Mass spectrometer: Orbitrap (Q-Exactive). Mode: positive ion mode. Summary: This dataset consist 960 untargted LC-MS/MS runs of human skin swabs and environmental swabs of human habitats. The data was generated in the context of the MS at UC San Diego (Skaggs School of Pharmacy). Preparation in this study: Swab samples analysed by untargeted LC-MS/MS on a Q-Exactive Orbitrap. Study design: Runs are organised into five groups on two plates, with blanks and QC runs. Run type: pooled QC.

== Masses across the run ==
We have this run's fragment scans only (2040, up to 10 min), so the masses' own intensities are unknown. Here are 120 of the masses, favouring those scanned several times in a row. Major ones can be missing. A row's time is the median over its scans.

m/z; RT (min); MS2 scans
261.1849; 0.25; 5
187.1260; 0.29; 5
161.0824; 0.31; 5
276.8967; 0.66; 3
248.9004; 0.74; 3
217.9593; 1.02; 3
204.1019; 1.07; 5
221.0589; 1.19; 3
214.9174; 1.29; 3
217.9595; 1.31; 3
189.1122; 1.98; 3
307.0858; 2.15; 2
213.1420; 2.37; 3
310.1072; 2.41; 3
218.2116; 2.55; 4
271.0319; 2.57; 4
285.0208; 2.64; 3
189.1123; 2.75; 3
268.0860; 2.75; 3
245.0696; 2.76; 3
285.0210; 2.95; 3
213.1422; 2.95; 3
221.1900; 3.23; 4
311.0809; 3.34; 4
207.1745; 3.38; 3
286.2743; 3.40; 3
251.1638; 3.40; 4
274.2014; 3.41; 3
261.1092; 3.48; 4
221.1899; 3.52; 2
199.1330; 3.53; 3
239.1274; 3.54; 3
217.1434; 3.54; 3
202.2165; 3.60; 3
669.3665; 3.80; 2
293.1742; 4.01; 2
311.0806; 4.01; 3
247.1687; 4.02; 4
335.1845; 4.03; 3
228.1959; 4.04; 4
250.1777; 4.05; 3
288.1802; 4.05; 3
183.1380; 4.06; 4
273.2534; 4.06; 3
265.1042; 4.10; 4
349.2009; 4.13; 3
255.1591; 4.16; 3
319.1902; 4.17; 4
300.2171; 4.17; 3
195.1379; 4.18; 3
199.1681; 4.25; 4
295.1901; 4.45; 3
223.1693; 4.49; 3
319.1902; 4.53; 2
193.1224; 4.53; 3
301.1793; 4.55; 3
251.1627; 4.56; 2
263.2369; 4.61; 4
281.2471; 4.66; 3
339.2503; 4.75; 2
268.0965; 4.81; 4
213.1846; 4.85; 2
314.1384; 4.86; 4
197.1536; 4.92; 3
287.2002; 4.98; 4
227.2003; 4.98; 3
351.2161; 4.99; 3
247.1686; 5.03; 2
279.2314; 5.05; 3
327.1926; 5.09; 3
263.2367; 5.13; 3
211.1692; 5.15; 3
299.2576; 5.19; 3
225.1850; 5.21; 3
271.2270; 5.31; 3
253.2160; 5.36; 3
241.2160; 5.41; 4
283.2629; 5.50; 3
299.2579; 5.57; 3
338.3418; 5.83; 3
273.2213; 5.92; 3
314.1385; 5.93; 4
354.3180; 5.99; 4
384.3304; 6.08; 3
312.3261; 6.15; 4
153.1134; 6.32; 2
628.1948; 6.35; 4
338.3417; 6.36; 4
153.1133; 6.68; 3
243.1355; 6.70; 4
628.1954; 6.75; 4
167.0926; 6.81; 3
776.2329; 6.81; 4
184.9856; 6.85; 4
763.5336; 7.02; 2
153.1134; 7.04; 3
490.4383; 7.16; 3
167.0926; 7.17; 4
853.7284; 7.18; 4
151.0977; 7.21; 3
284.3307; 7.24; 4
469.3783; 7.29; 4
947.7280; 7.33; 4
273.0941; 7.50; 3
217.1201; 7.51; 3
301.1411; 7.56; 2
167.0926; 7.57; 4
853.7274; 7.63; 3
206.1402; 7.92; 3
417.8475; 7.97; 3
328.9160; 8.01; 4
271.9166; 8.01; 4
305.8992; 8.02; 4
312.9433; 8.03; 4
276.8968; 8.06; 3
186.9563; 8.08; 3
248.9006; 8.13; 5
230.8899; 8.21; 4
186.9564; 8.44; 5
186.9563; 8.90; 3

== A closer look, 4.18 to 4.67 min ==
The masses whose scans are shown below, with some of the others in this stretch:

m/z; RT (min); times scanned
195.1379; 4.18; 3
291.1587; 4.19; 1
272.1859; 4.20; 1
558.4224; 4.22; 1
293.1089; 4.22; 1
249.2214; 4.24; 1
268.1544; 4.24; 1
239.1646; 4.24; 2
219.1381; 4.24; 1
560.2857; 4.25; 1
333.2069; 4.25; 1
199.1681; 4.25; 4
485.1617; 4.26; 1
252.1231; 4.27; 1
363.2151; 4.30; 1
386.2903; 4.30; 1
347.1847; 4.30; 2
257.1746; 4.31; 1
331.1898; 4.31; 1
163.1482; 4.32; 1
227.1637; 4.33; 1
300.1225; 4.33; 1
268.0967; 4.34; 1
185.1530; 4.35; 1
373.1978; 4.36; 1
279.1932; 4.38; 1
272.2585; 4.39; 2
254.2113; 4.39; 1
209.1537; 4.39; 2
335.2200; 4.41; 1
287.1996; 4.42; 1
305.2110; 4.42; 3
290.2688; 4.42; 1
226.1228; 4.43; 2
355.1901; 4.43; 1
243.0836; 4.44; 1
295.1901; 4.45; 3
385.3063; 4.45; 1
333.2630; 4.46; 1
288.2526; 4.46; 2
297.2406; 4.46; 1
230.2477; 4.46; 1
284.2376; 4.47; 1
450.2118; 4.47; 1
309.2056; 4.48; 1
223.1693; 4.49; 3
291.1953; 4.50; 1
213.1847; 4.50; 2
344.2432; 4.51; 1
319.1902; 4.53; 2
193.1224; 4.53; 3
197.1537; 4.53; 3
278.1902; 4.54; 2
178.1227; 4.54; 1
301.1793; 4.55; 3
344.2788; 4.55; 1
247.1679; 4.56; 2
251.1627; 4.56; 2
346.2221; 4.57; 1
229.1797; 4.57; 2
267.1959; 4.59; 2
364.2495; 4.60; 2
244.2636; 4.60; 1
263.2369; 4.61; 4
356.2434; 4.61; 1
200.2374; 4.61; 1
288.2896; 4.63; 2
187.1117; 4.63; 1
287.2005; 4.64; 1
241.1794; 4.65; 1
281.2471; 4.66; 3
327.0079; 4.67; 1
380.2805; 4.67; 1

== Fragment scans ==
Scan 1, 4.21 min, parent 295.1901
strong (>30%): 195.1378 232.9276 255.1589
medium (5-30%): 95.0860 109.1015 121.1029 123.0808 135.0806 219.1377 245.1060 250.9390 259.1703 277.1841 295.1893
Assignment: Assigned product ions: 255.1589 C14H23O4+, 219.1377 C14H19O2+, 195.1378 C12H19O2+. Composition C17H27O4+; not identified further.

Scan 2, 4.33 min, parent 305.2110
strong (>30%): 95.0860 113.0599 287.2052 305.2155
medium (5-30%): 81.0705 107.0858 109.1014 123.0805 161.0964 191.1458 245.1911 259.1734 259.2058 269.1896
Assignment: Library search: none. No confident formula. Neutral losses: 2 H2O to 269.1896, CH2O2 to 259.2058, C2H4O2 to 245.1911. Low-mass fragments fit 113.0599 C6H9O2+, 109.1014 C8H13+, 107.0858 C8H11+, 95.0860 C7H11+, 81.0705 C6H9+.

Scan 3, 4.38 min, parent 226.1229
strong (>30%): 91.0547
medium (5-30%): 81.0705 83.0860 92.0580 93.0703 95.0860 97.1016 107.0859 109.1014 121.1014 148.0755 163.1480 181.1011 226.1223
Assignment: Fragments: 181.1011 C14H13+, 107.0859 C8H11+, 95.0860 C7H11+, 91.0547 C7H7+, 83.0860 C6H11+, 81.0705 C6H9+. Tentative composition C15H16NO+.

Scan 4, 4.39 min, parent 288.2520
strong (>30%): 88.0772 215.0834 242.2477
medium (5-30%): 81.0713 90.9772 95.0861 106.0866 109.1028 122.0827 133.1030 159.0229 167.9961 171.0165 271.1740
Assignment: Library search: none. No confident formula. Neutral losses: CH2O2 to 242.2477. Low-mass fragments fit 106.0866 C4H12NO2+.

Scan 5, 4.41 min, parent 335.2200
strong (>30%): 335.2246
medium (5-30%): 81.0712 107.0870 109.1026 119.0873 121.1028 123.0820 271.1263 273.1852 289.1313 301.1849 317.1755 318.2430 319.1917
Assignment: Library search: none. No confident formula.

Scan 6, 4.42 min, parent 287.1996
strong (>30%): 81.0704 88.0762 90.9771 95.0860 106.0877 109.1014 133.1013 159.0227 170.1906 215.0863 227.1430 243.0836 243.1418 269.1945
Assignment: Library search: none. No confident formula. Low-mass fragments fit 170.1906 C11H24N+, 133.1013 C10H13+, 109.1014 C8H13+, 95.0860 C7H11+, 81.0704 C6H9+.

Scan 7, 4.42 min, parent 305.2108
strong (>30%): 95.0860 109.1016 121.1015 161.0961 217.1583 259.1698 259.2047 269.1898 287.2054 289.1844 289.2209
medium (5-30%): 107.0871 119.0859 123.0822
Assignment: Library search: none. No confident formula. Neutral losses: 2 H2O to 269.1898, C2H6O to 259.1698. Low-mass fragments fit 119.0859 C9H11+, 109.1016 C8H13+, 95.0860 C7H11+.

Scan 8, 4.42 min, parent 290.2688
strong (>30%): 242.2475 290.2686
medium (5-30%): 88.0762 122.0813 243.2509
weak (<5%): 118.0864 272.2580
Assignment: Ion C16H36NO3+, likely [M+H]+ of C16H35NO3; structure open. Likely class: Organonitrogen compounds.
Possible structures for C16H35NO3 [M+H]+ (probability):
N,N-bis(2-hydroxyethyl)dodecan-1-amine oxide, CCCCCCCCCCCC[N+]([O-])(CCO)CCO: 0.46
not listed: 0.54

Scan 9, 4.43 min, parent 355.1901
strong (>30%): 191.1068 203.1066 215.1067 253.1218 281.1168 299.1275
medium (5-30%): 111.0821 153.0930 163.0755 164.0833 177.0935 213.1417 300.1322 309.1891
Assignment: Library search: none. Tentative formulas, best first: C22H27O4+ 0.87. Neutral losses: C4H8 to 299.1275.

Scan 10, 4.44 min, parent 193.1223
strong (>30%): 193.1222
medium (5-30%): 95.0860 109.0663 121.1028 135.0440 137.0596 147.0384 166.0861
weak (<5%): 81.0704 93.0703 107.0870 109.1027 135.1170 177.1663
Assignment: Assigned product ions: 137.0596 C8H9O2+, 135.1170 C10H15+, 135.0440 C8H7O2+, 95.0860 C7H11+, 93.0703 C7H9+, 81.0704 C6H9+. Ion C12H17O2+, likely [M+H]+ of C12H16O2; structure open.

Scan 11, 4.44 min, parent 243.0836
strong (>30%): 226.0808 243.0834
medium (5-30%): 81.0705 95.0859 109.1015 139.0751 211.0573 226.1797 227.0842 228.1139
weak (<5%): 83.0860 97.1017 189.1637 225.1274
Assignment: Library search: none. Tentative formulas, best first: C15H15OS+ 0.26; C9H16NaO6+ 0.11. Low-mass fragments fit 81.0705 C6H9+.

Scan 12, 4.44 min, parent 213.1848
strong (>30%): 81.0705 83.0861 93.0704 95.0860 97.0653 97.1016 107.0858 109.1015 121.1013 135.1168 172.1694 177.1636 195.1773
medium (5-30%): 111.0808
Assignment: Ion C13H25O2+, likely [M+H]+ of C13H24O2; structure open.

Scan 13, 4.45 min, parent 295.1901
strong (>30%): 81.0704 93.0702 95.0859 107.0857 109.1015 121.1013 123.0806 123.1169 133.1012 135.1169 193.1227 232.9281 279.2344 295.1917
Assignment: Composition C17H27O4+; not identified further.

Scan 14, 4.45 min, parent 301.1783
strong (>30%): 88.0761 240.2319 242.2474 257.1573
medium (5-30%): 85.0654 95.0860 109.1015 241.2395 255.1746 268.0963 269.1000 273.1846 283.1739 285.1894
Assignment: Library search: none. No confident formula. Neutral losses: CO to 273.1846, CH2O2 to 255.1746. Low-mass fragments fit 109.1015 C8H13+, 95.0860 C7H11+, 88.0761 C4H10NO+, 85.0654 C5H9O+.

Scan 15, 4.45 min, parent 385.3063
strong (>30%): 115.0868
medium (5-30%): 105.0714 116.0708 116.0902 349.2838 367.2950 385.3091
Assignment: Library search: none. Tentative formulas, best first: C21H41N2O4+ 0.93. If right, neutral C21H40N2O4, [M+H]+. Assuming C21H41N2O4+: assigned ions: 367.2950 C21H39N2O3+, 116.0708 C5H10NO2+, 115.0868 C5H11N2O+.

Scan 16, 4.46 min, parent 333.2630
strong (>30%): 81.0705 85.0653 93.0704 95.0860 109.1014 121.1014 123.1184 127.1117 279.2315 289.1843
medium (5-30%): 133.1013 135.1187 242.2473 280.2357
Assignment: Ion C18H37O5+, likely [M+H]+ of C18H36O5; structure open.

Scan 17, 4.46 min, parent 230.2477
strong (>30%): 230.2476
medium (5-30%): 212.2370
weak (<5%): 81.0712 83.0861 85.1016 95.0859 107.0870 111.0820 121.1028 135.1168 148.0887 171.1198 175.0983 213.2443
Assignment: Assigned ions: 212.2370 C14H30N+, 95.0859 C7H11+, 85.1016 C6H13+, 83.0861 C6H11+. Ion C14H32NO+, likely [M+H]+ of C14H31NO; structure open.

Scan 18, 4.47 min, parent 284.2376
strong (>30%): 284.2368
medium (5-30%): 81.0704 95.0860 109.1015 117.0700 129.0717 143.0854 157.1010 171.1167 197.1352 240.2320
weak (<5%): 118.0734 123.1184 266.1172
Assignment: Peaks explained: 157.1010 C12H13+, 143.0854 C11H11+, 117.0700 C9H9+. Composition C20H30N+; not identified further.

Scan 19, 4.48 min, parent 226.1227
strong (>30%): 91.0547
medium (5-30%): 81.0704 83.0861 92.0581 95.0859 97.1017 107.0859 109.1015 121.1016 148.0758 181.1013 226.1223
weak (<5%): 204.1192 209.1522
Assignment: Composition C15H16NO+; not identified further.

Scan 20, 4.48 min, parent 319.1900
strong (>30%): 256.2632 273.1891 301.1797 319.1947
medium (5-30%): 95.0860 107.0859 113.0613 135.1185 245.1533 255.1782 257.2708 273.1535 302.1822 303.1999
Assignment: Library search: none. No confident formula. Neutral losses: H2O to 301.1797. Low-mass fragments fit 107.0859 C8H11+, 95.0860 C7H11+.

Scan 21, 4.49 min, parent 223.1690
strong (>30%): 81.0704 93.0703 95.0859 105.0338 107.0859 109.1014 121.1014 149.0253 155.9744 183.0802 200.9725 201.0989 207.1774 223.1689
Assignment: Composition C14H23O2+; not identified further.

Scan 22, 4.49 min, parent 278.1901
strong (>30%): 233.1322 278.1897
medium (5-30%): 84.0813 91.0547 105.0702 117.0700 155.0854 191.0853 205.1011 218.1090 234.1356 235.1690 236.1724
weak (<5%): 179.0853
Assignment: Composition C20H24N+; not identified further. Likely class: Dibenzocycloheptenes.

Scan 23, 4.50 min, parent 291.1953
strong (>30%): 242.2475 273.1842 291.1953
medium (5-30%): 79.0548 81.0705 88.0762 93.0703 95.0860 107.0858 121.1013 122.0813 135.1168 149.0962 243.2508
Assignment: Fragments: 93.0703 C7H9+, 81.0705 C6H9+, 79.0548 C6H7+. Composition C18H27O3+; not identified further.

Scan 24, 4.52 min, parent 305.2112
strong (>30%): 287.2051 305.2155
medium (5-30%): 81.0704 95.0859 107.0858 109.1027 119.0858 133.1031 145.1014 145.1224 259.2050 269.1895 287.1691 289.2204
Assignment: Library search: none. No confident formula. Low-mass fragments fit 145.1014 C11H13+, 119.0858 C9H11+, 107.0858 C8H11+, 95.0859 C7H11+, 81.0704 C6H9+.

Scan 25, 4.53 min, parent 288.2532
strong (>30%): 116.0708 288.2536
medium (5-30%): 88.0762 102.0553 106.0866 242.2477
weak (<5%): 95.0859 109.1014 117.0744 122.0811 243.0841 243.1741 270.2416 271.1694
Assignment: Tentatively 2-(dodecylamino)-3-hydroxybutanoic acid, CCCCCCCCCCCCNC(C(=O)O)C(C)O or a related isomer (C16H33NO3, [M+H]+).

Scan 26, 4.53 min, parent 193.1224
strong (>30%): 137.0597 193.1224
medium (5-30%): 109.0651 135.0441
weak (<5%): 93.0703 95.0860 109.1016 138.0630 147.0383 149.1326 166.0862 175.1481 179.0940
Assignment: Ion C12H17O2+, likely [M+H]+ of C12H16O2; structure open.

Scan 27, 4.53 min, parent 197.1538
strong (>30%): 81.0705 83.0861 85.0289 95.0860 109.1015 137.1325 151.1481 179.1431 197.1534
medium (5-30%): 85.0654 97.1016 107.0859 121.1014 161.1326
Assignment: Composition C12H21O2+; not identified further.

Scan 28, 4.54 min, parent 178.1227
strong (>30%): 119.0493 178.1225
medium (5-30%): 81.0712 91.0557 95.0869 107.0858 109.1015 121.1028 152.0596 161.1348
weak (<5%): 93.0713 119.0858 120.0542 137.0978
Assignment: Assigned ions: 119.0493 C8H7O+, 109.1015 C8H13+, 107.0858 C8H11+. Composition C11H16NO+; not identified further.

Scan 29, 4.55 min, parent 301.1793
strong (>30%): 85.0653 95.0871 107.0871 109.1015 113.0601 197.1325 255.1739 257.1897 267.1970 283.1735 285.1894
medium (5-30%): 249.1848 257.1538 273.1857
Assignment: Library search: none. No confident formula. Neutral losses: CO to 273.1857, CO2 to 257.1897, CH2O2 to 255.1739. Low-mass fragments fit 113.0601 C6H9O2+, 109.1015 C8H13+, 85.0653 C5H9O+.

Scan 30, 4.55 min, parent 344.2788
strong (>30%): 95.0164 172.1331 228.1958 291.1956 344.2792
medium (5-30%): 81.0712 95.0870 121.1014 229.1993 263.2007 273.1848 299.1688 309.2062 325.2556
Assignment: Fragment formulas: 263.2007 C17H27O2+, 228.1958 C13H26NO2+, 172.1331 C9H18NO2+. Composition C19H38NO4+; not identified further.

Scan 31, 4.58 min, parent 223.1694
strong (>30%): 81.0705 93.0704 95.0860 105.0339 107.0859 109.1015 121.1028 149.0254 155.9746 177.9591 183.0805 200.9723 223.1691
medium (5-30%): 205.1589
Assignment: Composition C14H23O2+; not identified further.
Possible structures for C14H22O2 [M+H]+ (probability):
CC12CCC3C(CC3(C)C)C(C)(C1)OC2=O: 0.10
5-(2,6,6-trimethyl-1-bicyclo[3.2.0]heptanyl)oxolan-2-one, CC1CCC2C(C)(C)CC12C1CCC(=O)O1: 0.08
CC(C)=CCCC1=CCCC(C)(OC=O)C1: 0.07
C=C1CCC2C(CC2(C)C)C(=O)CCC1O: 0.03
not listed: 0.72

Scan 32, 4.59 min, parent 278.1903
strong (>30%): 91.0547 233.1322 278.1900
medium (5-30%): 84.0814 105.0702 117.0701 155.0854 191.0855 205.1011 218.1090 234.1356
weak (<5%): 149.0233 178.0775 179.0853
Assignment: Composition C20H24N+; not identified further. Likely class: Dibenzocycloheptenes.

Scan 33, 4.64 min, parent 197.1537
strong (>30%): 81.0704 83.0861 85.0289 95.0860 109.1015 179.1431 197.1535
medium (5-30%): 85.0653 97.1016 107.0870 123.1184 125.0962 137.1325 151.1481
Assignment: Composition C12H21O2+; not identified further.

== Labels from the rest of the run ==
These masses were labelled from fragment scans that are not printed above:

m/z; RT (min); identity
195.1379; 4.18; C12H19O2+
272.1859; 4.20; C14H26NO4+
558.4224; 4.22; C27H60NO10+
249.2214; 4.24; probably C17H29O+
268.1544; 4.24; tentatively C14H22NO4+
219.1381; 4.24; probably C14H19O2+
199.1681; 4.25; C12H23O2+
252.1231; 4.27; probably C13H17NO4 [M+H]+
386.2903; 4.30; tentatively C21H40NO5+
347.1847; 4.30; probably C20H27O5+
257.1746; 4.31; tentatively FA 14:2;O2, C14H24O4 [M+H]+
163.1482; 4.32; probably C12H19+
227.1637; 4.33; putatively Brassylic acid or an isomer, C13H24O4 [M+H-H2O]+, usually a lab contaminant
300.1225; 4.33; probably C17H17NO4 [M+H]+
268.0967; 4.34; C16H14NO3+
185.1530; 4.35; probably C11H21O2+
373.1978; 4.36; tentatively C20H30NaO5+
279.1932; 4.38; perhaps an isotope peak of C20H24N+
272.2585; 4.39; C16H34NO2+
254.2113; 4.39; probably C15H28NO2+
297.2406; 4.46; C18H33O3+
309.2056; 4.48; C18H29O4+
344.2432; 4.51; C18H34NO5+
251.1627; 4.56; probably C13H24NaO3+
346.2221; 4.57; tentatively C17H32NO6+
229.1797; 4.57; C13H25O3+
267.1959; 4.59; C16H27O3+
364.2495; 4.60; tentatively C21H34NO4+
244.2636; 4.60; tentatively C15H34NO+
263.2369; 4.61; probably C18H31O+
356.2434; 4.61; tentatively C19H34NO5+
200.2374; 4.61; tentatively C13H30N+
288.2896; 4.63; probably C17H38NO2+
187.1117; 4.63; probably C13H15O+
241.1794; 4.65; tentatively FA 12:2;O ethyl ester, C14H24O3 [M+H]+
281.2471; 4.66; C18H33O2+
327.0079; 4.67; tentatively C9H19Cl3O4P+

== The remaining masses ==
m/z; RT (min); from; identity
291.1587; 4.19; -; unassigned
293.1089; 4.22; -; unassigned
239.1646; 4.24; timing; probably [M+H-H2O]+ of the molecule that gives 257.1746 (tentatively FA 14:2;O2)
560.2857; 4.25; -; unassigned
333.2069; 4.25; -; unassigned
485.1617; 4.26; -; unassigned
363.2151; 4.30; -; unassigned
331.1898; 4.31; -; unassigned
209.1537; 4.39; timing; probably [M+H-2H2O]+ of the molecule that gives 227.1637 (putatively Brassylic acid or an isomer), usually a lab contaminant
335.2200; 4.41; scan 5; unassigned
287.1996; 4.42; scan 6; unassigned
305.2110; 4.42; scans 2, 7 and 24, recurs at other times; unassigned (perhaps background, or a peak's tail)
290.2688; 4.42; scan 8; probably C16H35NO3 [M+H]+
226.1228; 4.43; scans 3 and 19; tentatively C15H16NO+
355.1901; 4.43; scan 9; unassigned
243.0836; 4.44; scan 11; unassigned
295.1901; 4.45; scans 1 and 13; C17H27O4+
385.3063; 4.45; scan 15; unassigned
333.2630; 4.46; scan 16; probably C18H36O5 [M+H]+
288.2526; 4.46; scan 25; tentatively 2-(dodecylamino)-3-hydroxybutanoic acid or an isomer, C16H33NO3 [M+H]+
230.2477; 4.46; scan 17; probably C14H31NO [M+H]+
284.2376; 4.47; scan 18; C20H30N+
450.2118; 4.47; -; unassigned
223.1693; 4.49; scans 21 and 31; probably C14H23O2+
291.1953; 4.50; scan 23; probably C18H27O3+
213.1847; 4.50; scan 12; probably C13H24O2 [M+H]+
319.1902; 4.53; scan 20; unassigned
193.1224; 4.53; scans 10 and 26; probably C12H16O2 [M+H]+
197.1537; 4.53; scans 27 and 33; C12H21O2+
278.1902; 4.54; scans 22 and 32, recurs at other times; C20H24N+ (perhaps background, or a peak's tail)
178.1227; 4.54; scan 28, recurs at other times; C11H16NO+ (perhaps background, or a peak's tail)
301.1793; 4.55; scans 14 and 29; unassigned
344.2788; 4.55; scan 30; probably C19H38NO4+
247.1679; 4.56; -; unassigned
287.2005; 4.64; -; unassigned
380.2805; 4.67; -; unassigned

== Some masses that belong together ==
- At 4.31 min, 2 masses probably come from one molecule, tentatively FA 14:2;O2 (C14H24O4): 257.1746 [M+H]+ and 239.1646 [M+H-H2O]+.
- At 4.33 min, 2 masses probably come from one molecule, putatively Brassylic acid or an isomer (C13H24O4), usually a lab contaminant: 227.1637 [M+H-H2O]+ and 209.1537 [M+H-2H2O]+.